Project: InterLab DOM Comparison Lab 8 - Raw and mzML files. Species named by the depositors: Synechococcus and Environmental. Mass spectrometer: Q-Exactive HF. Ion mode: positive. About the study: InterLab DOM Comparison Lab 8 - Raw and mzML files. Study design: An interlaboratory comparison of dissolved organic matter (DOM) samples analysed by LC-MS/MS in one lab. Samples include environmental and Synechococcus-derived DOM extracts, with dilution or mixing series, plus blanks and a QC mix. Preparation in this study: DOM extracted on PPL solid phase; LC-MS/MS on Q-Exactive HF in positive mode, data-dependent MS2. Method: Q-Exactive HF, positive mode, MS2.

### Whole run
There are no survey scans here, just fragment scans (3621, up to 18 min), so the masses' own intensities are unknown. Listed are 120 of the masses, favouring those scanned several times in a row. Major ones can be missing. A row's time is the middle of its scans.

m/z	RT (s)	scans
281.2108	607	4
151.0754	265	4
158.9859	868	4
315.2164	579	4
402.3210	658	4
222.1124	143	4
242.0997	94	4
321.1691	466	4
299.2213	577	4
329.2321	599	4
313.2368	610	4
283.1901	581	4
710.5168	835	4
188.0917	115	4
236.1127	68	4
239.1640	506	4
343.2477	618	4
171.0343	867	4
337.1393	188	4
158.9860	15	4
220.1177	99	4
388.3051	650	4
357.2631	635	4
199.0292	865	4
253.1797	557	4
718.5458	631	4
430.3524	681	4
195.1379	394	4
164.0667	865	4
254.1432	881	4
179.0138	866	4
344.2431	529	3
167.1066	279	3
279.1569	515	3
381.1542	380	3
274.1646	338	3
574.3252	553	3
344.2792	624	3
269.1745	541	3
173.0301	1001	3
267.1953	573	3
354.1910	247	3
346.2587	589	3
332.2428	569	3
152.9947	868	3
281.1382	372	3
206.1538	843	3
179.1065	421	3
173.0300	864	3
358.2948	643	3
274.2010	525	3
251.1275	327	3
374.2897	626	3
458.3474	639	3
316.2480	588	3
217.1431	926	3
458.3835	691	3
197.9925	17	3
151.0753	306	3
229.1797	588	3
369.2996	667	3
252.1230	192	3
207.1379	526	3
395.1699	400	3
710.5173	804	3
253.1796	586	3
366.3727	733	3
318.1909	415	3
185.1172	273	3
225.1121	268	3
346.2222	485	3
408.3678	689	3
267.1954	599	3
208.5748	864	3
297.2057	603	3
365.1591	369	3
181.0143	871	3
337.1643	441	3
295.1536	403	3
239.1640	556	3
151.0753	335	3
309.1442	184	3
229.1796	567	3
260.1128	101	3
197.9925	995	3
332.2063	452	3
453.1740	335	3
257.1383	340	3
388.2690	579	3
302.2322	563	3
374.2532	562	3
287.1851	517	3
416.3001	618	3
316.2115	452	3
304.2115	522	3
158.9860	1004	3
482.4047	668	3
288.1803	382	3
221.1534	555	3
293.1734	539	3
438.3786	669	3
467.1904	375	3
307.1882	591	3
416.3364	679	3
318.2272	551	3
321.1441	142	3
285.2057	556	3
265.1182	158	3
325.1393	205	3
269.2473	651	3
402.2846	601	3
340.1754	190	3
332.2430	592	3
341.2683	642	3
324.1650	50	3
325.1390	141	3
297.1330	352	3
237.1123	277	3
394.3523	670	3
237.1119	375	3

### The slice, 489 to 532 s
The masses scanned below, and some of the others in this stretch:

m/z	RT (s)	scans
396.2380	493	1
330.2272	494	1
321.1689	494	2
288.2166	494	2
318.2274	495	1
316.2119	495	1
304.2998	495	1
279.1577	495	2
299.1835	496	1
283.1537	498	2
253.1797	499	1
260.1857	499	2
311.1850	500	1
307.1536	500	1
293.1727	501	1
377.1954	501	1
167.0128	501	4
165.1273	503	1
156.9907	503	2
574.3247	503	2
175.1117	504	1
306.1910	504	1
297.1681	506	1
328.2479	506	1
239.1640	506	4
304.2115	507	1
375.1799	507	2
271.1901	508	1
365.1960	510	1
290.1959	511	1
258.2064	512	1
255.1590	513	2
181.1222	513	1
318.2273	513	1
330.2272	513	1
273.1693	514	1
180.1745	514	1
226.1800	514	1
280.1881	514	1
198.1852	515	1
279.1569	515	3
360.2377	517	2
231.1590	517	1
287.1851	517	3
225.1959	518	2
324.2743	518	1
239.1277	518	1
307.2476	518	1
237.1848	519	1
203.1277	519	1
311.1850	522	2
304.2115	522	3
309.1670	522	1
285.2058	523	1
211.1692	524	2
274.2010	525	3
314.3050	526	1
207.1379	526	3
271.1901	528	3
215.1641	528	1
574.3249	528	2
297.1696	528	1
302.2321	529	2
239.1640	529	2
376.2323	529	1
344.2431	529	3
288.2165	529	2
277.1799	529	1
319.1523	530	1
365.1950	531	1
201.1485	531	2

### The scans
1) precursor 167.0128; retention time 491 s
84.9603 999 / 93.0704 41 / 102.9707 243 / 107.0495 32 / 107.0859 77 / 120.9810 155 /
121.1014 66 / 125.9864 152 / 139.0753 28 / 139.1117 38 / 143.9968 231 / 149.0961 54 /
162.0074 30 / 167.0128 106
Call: Reads as inorganic or metal-containing ion.

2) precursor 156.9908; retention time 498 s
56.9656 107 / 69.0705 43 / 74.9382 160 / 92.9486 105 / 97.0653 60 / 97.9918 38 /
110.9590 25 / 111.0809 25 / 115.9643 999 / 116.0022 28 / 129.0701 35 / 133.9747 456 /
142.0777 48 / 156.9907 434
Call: Reads as inorganic or metal-containing ion.

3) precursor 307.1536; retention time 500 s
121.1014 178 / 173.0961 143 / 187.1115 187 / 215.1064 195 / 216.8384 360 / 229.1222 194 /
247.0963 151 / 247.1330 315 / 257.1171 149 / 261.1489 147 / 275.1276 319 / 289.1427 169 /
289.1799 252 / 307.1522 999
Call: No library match. No confident formula. Mass differences fit H2O to 289.1427, CH4O to 275.1276, CH2O2 to 261.1489, C2H4O2 to 247.1330. By mass alone: 173.0961 C12H13O+, 121.1014 C9H13+.

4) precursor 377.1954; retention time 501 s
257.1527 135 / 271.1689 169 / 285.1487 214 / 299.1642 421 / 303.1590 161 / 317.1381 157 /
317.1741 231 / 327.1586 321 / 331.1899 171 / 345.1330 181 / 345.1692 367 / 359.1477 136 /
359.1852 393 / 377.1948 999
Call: C21H29O6+; most likely C21H28O6 as [M+H]+. No structure assigned.
Peak assignments:
- 271.1689 C18H23O2+
- 285.1487 C18H21O3+ loss of C3H8O3
- 299.1642 C19H23O3+ loss of C2H6O3
- 303.1590 C18H23O4+ loss of C3H6O2
- 317.1381 C18H21O5+ loss of C3H8O
- 359.1852 C21H27O5+ loss of H2O
- 377.1948 precursor

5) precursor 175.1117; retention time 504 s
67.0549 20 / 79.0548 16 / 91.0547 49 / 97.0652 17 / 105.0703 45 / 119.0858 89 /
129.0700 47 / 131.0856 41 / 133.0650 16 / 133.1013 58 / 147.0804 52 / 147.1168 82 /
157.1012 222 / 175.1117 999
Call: Ion formula C12H15O+; adduct and structure open. Possibly formed in the source.
Peak assignments:
- 67.0549 C5H7+
- 79.0548 C6H7+ loss of C6H8O
- 91.0547 C7H7+ loss of C5H8O
- 97.0652 C6H9O+ loss of C6H6
- 105.0703 C8H9+ loss of C4H6O
- 119.0858 C9H11+ loss of C3H4O
- 129.0700 C10H9+ loss of C2H6O
- 131.0856 C10H11+ loss of C2H4O
- 133.0650 C9H9O+ loss of C3H6
- 133.1013 C10H13+ loss of C2H2O
- 147.0804 C10H11O+ loss of C2H4
- 147.1168 C11H15+ loss of CO
- 157.1012 C12H13+ loss of H2O
- 175.1117 precursor

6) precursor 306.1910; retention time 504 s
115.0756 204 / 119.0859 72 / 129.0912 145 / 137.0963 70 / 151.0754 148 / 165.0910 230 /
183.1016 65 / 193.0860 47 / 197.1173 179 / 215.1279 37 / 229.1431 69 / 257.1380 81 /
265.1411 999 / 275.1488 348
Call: Ion formula probably C14H28NO6+. This spectrum alone may not be enough to confirm it.
Peak assignments:
- 115.0756 C6H11O2+
- 119.0859 C9H11+
- 129.0912 C7H13O2+
- 137.0963 C9H13O+
- 151.0754 C9H11O2+
- 165.0910 C10H13O2+
- 193.0860 C11H13O3+
- 197.1173 C11H17O3+
- 229.1431 C12H21O4+ loss of C2H7NO2
- 257.1380 C13H21O5+
- 275.1488 C13H23O6+ loss of CH5N

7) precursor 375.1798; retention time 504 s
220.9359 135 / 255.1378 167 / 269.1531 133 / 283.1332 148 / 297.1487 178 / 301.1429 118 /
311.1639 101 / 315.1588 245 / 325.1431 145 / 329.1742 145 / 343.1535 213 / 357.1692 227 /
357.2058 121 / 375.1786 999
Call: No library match. No confident formula. Mass differences fit H2O to 357.1692, CH4O to 343.1535, CH2O2 to 329.1742, C2H4O2 to 315.1588.

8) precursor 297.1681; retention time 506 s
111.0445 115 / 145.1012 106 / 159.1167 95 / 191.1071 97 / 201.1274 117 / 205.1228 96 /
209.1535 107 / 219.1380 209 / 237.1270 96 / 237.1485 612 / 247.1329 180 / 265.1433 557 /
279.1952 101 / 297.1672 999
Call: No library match. No confident formula. Mass differences fit CH4O to 265.1433, C2H4O2 to 237.1485. By mass alone: 159.1167 C12H15+, 145.1012 C11H13+, 111.0445 C6H7O2+.

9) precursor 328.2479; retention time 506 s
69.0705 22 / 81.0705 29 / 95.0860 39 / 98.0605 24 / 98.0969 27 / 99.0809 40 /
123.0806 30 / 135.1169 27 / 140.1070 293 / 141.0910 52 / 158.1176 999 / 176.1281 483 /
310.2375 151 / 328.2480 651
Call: Level 3: C18H33NO4 | [M+H]+ | CC(C)CC1NC(=O)CCCCCCCC(C)OC(=O)CC1O or isomer.
Peak assignments:
- 123.0806 C8H11O+
- 135.1169 C10H15+
- 140.1070 C8H14NO+
- 158.1176 C8H16NO2+
- 176.1281 C8H18NO3+
- 310.2375 C18H32NO3+ loss of H2O
- 328.2480 precursor

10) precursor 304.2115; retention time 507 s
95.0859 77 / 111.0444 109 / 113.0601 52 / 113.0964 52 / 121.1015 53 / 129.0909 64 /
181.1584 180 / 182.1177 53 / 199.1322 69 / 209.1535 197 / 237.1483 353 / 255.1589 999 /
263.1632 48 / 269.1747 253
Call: C15H30NO5+; most likely C15H26O5 as [M+NH4]+. No structure assigned.
Peak assignments:
- 95.0859 C7H11+
- 111.0444 C6H7O2+
- 113.0601 C6H9O2+
- 113.0964 C7H13O+
- 121.1015 C9H13+
- 129.0909 C7H13O2+
- 181.1584 C12H21O+
- 209.1535 C13H21O2+
- 237.1483 C14H21O3+
- 255.1589 C14H23O4+
- 269.1747 C15H25O4+ loss of H2O + NH3

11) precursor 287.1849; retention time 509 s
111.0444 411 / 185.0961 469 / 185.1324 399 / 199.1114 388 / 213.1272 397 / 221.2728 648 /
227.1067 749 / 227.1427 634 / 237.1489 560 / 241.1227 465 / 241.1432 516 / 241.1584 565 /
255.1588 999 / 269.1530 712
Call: Ion formula C15H27O5+; adduct and structure open. Another ion of the same compound would help confirm this.
Peak assignments:
- 111.0444 C6H7O2+
- 185.0961 C13H13O+
- 185.1324 C14H17+
- 199.1114 C14H15O+
- 237.1489 C14H21O3+
- 241.1432 C13H21O4+ loss of C2H6O
- 255.1588 C14H23O4+ loss of CH4O

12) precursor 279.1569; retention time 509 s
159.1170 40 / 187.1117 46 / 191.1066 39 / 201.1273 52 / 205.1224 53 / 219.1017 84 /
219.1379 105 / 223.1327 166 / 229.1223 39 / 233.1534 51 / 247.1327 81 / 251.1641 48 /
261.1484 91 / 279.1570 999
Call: C14H24NaO4+; most likely C14H24O4 as [M+Na]+. No structure assigned. Another ion of the same compound would help confirm this.
Peak assignments:
- 159.1170 C12H15+
- 187.1117 C13H15O+
- 191.1066 C12H15O2+
- 201.1273 C14H17O+
- 205.1224 C13H17O2+
- 219.1379 C14H19O2+
- 223.1327 C13H19O3+
- 279.1570 precursor

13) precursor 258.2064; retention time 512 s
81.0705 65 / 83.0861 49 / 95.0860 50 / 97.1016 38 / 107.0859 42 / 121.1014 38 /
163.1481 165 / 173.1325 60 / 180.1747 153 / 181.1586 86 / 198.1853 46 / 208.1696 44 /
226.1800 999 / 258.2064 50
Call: C14H28NO3+; most likely C14H27NO3 as [M+H]+. No structure assigned. Likely class: Fatty Acyls.
Peak assignments:
- 81.0705 C6H9+
- 83.0861 C6H11+
- 95.0860 C7H11+
- 107.0859 C8H11+
- 163.1481 C12H19+
- 173.1325 C13H17+
- 180.1747 C12H22N+ loss of C2H6O3
- 181.1586 C12H21O+ loss of C2H7NO2
- 198.1853 C12H24NO+ loss of C2H4O2
- 208.1696 C13H22NO+
- 226.1800 C13H24NO2+ loss of CH4O
- 258.2064 precursor
Ranked candidates for C14H27NO3 [M+H]+:
- COC(=O)CCCCCCCCCCCC(N)=O (in silico), p=0.09
- 14-amino-14-oxotetradecanoic acid, NC(=O)CCCCCCCCCCCCC(=O)O (in silico), p=0.03
- none of these, p=0.88

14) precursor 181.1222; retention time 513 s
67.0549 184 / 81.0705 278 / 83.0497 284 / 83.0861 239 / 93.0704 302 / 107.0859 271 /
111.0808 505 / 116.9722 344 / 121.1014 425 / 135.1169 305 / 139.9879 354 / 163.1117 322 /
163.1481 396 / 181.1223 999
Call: Ion formula C11H17O2+; adduct and structure open.
Peak assignments:
- 67.0549 C5H7+
- 81.0705 C6H9+
- 83.0497 C5H7O+ loss of C6H10O
- 83.0861 C6H11+ loss of C5H6O2
- 93.0704 C7H9+ loss of C4H8O2
- 107.0859 C8H11+ loss of C3H6O2
- 111.0808 C7H11O+ loss of C4H6O
- 121.1014 C9H13+ loss of C2H4O2
- 135.1169 C10H15+ loss of CH2O2
- 163.1117 C11H15O+ loss of H2O
- 181.1223 precursor

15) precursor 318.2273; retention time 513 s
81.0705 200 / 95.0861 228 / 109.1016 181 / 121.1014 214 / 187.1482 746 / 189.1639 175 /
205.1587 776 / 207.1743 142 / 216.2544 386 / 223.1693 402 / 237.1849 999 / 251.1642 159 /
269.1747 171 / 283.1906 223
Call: C16H32NO5+; most likely C16H28O5 as [M+NH4]+. No structure assigned.
Peak assignments:
- 81.0705 C6H9+
- 95.0861 C7H11+
- 109.1016 C8H13+
- 121.1014 C9H13+
- 187.1482 C14H19+
- 189.1639 C14H21+
- 205.1587 C14H21O+
- 207.1743 C14H23O+
- 223.1693 C14H23O2+
- 237.1849 C15H25O2+
- 251.1642 C15H23O3+
- 269.1747 C15H25O4+
- 283.1906 C16H27O4+ loss of H2O + NH3

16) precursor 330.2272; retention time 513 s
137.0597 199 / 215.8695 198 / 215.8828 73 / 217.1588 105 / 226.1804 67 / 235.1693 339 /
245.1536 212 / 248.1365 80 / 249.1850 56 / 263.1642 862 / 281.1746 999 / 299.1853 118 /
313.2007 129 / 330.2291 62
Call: Ion formula C17H32NO5+; adduct and structure open.
Peak assignments:
- 137.0597 C8H9O2+
- 217.1588 C15H21O+
- 226.1804 C13H24NO2+
- 235.1693 C15H23O2+
- 245.1536 C16H21O2+
- 249.1850 C16H25O2+
- 263.1642 C16H23O3+
- 281.1746 C16H25O4+
- 299.1853 C16H27O5+ loss of CH5N
- 313.2007 C17H29O5+ loss of NH3
- 330.2291 precursor

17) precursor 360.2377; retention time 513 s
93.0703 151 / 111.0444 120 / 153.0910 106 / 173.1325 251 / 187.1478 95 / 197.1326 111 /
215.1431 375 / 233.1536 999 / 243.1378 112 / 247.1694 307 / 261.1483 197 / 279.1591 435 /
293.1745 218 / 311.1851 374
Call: Ion formula C18H34NO6+; adduct and structure open.
Peak assignments:
- 93.0703 C7H9+
- 111.0444 C6H7O2+
- 153.0910 C9H13O2+
- 173.1325 C13H17+
- 187.1478 C14H19+
- 197.1326 C15H17+
- 215.1431 C15H19O+
- 233.1536 C15H21O2+
- 243.1378 C16H19O2+
- 247.1694 C16H23O2+
- 261.1483 C16H21O3+
- 279.1591 C16H23O4+
- 293.1745 C17H25O4+
- 311.1851 C17H27O5+

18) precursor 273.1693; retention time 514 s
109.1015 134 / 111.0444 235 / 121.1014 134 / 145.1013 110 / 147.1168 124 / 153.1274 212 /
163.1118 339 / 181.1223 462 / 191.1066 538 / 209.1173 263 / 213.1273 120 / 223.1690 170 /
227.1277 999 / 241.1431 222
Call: C14H25O5+; most likely C14H24O5 as [M+H]+. No structure assigned.
Peak assignments:
- 109.1015 C8H13+
- 111.0444 C6H7O2+
- 121.1014 C9H13+
- 145.1013 C11H13+
- 147.1168 C11H15+
- 153.1274 C10H17O+
- 163.1118 C11H15O+
- 181.1223 C11H17O2+ loss of C3H8O3
- 191.1066 C12H15O2+
- 209.1173 C12H17O3+
- 227.1277 C12H19O4+ loss of C2H6O
- 241.1431 C13H21O4+ loss of CH4O

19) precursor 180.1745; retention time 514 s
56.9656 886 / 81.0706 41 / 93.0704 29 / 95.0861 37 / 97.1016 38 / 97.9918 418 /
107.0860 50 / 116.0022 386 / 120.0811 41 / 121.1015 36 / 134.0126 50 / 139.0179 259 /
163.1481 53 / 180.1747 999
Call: Ion formula C12H22N+; adduct and structure open. Another ion of the same compound would help confirm this. Some main peaks are unassigned, so the spectrum may be mixed.

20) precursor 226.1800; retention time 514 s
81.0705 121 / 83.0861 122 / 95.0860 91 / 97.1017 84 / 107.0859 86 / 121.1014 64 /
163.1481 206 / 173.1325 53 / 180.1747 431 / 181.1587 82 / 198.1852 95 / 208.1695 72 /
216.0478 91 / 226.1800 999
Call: Ion formula C13H24NO2+; adduct and structure open.
Peak assignments:
- 81.0705 C6H9+
- 83.0861 C6H11+
- 95.0860 C7H11+
- 97.1017 C7H13+
- 107.0859 C8H11+
- 121.1014 C9H13+
- 163.1481 C12H19+ loss of CH5NO2
- 173.1325 C13H17+ loss of 2 H2O + NH3
- 180.1747 C12H22N+ loss of CH2O2
- 181.1587 C12H21O+ loss of CH3NO
- 198.1852 C12H24NO+ loss of CO
- 208.1695 C13H22NO+ loss of H2O
- 226.1800 precursor

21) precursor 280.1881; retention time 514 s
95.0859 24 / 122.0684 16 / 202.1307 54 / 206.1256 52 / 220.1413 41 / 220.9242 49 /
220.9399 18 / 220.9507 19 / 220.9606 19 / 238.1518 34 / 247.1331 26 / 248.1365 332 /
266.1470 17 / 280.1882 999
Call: Appears at about the same time as scan 13, and the two masses fit one molecule, C14H27NO3, as [M+H]+ there and [M+Na]+ here. The ion is then C14H27NNaO3+.

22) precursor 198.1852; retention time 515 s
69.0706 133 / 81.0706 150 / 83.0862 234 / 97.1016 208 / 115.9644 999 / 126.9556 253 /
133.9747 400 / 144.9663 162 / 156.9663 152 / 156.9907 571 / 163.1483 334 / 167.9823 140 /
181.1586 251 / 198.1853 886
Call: Ion formula probably C12H24NO+.

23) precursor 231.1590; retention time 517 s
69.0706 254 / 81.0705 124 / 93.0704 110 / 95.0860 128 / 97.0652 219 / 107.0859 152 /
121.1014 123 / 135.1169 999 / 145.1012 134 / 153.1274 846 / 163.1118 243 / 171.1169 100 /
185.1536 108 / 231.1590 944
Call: [M+H]+ of C12H22O4; a weak lead is 11-methoxy-11-oxoundecanoic acid, COC(=O)CCCCCCCCCC(=O)O or something close to it.
Peak assignments:
- 69.0706 C5H9+
- 81.0705 C6H9+
- 93.0704 C7H9+
- 95.0860 C7H11+
- 97.0652 C6H9O+
- 107.0859 C8H11+
- 121.1014 C9H13+
- 135.1169 C10H15+
- 145.1012 C11H13+
- 153.1274 C10H17O+ loss of C2H6O3
- 163.1118 C11H15O+
- 185.1536 C11H21O2+ loss of CH2O2
- 231.1590 precursor
Ranked candidates for C12H22O4 [M+H]+:
- 11-methoxy-11-oxoundecanoic acid, COC(=O)CCCCCCCCCC(=O)O, p=0.11
- Dodecanedioic acid, O=C(O)CCCCCCCCCCC(=O)O, p=0.11
- none of these, p=0.78

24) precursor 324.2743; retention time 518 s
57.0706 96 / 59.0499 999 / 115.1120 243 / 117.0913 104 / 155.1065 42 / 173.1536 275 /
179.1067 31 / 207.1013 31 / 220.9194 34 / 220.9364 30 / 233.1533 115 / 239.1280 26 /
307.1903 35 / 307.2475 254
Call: C16H38NO5+; most likely C16H34O5 as [M+NH4]+. No structure assigned.
Peak assignments:
- 57.0706 C4H9+
- 59.0499 C3H7O+
- 115.1120 C7H15O+
- 117.0913 C6H13O2+
- 155.1065 C9H15O2+
- 173.1536 C10H21O2+

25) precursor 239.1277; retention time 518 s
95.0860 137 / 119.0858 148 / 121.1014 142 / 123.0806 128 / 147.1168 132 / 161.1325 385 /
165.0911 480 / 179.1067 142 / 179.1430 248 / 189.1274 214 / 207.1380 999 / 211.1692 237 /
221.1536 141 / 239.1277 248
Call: C13H19O4+; most likely C13H18O4 as [M+H]+. No structure assigned.
Peak assignments:
- 95.0860 C7H11+
- 119.0858 C9H11+
- 121.1014 C9H13+
- 123.0806 C8H11O+
- 147.1168 C11H15+ loss of C2H4O4
- 161.1325 C12H17+ loss of CH2O4
- 165.0911 C10H13O2+ loss of C3H6O2
- 179.1067 C11H15O2+ loss of C2H4O2
- 239.1277 precursor

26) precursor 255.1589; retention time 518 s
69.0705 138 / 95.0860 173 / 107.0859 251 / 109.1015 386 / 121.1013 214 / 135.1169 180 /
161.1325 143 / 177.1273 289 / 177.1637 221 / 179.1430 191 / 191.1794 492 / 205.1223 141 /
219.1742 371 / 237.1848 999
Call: C14H23O4+; most likely C14H22O4 as [M+H]+. No structure assigned.
Peak assignments:
- 69.0705 C5H9+
- 95.0860 C7H11+
- 107.0859 C8H11+
- 109.1015 C8H13+
- 121.1013 C9H13+
- 135.1169 C10H15+
- 161.1325 C12H17+ loss of C2H6O4
- 177.1273 C12H17O+ loss of C2H6O3
- 177.1637 C13H21+ loss of CH2O4
- 179.1430 C12H19O+ loss of C2H4O3
- 205.1223 C13H17O2+

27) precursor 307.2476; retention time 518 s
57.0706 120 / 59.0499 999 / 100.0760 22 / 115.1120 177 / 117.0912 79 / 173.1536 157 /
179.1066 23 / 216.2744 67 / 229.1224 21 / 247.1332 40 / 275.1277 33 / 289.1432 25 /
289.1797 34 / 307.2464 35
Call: Elutes with scan 24, and together they fit one molecule, C16H34O5, as [M+NH4]+ there and [M+H]+ here. That would make the ion C16H35O5+.
Peak assignments:
- 57.0706 C4H9+
- 59.0499 C3H7O+
- 115.1120 C7H15O+
- 117.0912 C6H13O2+
- 173.1536 C10H21O2+
- 307.2464 precursor
Ranked candidates for C16H34O5 [M+H]+:
- 3-[3-[3-(3-butoxypropoxy)propoxy]propoxy]propan-1-ol, CCCCOCCCOCCCOCCCOCCCO, p=0.23
- CCCCOCC(C)OCC(C)OCC(C)OCC(C)O, p=0.13
- none of these, p=0.64

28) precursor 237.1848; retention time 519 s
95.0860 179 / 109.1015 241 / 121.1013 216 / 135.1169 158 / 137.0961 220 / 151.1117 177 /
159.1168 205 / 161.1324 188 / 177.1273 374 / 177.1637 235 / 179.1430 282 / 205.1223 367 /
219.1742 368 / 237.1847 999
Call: Ion formula C15H25O2+; adduct and structure open.
Peak assignments:
- 95.0860 C7H11+
- 109.1015 C8H13+
- 121.1013 C9H13+
- 135.1169 C10H15+
- 137.0961 C9H13O+
- 151.1117 C10H15O+ loss of C5H10O
- 159.1168 C12H15+
- 161.1324 C12H17+ loss of C3H8O2
- 177.1273 C12H17O+ loss of C3H8O
- 177.1637 C13H21+ loss of C2H4O2
- 179.1430 C12H19O+ loss of C3H6O
- 219.1742 C15H23O+ loss of H2O
- 237.1847 precursor

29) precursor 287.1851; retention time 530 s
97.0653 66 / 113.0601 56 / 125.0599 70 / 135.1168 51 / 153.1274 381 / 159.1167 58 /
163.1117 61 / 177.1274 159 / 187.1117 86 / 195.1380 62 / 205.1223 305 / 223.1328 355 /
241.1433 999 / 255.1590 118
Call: C15H27O5+; most likely C15H26O5 as [M+H]+. No structure assigned.
Peak assignments:
- 97.0653 C6H9O+
- 113.0601 C6H9O2+
- 125.0599 C7H9O2+
- 135.1168 C10H15+
- 153.1274 C10H17O+
- 159.1167 C12H15+
- 177.1274 C12H17O+
- 187.1117 C13H15O+
- 195.1380 C12H19O2+ loss of C3H8O3
- 205.1223 C13H17O2+
- 223.1328 C13H19O3+
- 241.1433 C13H21O4+ loss of C2H6O
- 255.1590 C14H23O4+ loss of CH4O

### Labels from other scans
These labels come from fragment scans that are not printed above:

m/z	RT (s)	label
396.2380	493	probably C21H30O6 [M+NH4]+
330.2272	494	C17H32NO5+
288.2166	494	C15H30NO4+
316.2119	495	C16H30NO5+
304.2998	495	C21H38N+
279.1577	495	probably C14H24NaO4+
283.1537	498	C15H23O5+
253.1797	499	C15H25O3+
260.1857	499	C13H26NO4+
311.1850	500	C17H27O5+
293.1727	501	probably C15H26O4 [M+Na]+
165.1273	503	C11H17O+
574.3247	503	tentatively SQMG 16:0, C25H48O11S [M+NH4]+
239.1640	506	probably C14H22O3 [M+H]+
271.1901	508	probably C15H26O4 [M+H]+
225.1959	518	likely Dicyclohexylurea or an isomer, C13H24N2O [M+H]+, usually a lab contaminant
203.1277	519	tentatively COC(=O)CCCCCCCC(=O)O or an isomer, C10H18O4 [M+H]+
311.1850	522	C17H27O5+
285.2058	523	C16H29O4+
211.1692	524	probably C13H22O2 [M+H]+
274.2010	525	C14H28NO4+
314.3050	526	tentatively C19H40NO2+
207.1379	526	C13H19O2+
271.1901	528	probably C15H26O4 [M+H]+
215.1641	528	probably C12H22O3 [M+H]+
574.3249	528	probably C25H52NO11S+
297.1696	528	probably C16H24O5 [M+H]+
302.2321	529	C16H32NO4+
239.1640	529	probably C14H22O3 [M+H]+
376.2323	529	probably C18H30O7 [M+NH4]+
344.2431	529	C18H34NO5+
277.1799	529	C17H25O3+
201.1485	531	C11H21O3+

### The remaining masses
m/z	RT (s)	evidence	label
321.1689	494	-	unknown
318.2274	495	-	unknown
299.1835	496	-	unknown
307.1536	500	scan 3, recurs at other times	unknown (perhaps background, or a peak's tail)
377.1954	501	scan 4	probably C21H28O6 [M+H]+
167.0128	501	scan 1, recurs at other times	probably an inorganic or metal-containing ion (perhaps background, or a peak's tail)
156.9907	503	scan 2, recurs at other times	probably an inorganic or metal-containing ion (perhaps background, or a peak's tail)
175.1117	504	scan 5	C12H15O+
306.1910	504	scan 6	tentatively C14H28NO6+
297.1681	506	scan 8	unknown
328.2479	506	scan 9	tentatively CC(C)CC1NC(=O)CCCCCCCC(C)OC(=O)CC1O or an isomer, C18H33NO4 [M+H]+
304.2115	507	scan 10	probably C15H26O5 [M+NH4]+
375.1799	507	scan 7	unknown
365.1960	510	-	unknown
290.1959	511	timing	probably [M+NH4]+ of the molecule that gives 273.1693 (C14H24O5)
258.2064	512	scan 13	probably C14H27NO3 [M+H]+
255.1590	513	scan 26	probably C14H22O4 [M+H]+
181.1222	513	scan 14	C11H17O2+
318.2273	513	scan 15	probably C16H28O5 [M+NH4]+
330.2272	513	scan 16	C17H32NO5+
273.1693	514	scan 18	probably C14H24O5 [M+H]+
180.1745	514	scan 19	probably C12H22N+ (the spectrum may be mixed)
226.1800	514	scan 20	C13H24NO2+
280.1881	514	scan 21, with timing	probably [M+Na]+ of the molecule that gives 258.2064 (C14H27NO3)
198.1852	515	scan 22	tentatively C12H24NO+
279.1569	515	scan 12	probably C14H24O4 [M+Na]+
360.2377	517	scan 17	C18H34NO6+
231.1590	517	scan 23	tentatively 11-methoxy-11-oxoundecanoic acid or an isomer, C12H22O4 [M+H]+
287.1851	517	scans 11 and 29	probably C15H26O5 [M+H]+
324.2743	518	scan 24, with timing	probably [M+NH4]+ of the molecule that gives 307.2476 (C16H34O5)
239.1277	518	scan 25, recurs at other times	probably C13H18O4 [M+H]+ (perhaps background, or a peak's tail)
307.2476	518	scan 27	probably C16H34O5 [M+H]+
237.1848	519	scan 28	C15H25O2+
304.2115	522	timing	probably [M+NH4]+ of the molecule that gives 287.1851 (C15H26O5)
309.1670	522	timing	probably [M+Na]+ of the molecule that gives 287.1851 (C15H26O5)
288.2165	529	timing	probably [M+NH4]+ of the molecule that gives 271.1901 (C15H26O4)
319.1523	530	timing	probably [M+Na]+ of the molecule that gives 297.1696 (C16H24O5)
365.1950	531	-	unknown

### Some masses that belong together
- At 512 s, 2 masses probably come from one molecule, C14H27NO3: 258.2064 [M+H]+ and 280.1881 [M+Na]+.
- At 514 s, 2 masses probably come from one molecule, C14H24O5: 273.1693 [M+H]+ and 290.1959 [M+NH4]+.
- At 517 s, 3 masses probably come from one molecule, C15H26O5: 287.1851 [M+H]+, 309.1670 [M+Na]+ and 304.2115 [M+NH4]+.
- At 518 s, 2 masses probably come from one molecule, C16H34O5: 307.2476 [M+H]+ and 324.2743 [M+NH4]+.
- At 528 s, 2 masses probably come from one molecule, C15H26O4: 271.1901 [M+H]+ and 288.2165 [M+NH4]+.
- At 528 s, 2 masses probably come from one molecule, C16H24O5: 297.1696 [M+H]+ and 319.1523 [M+Na]+.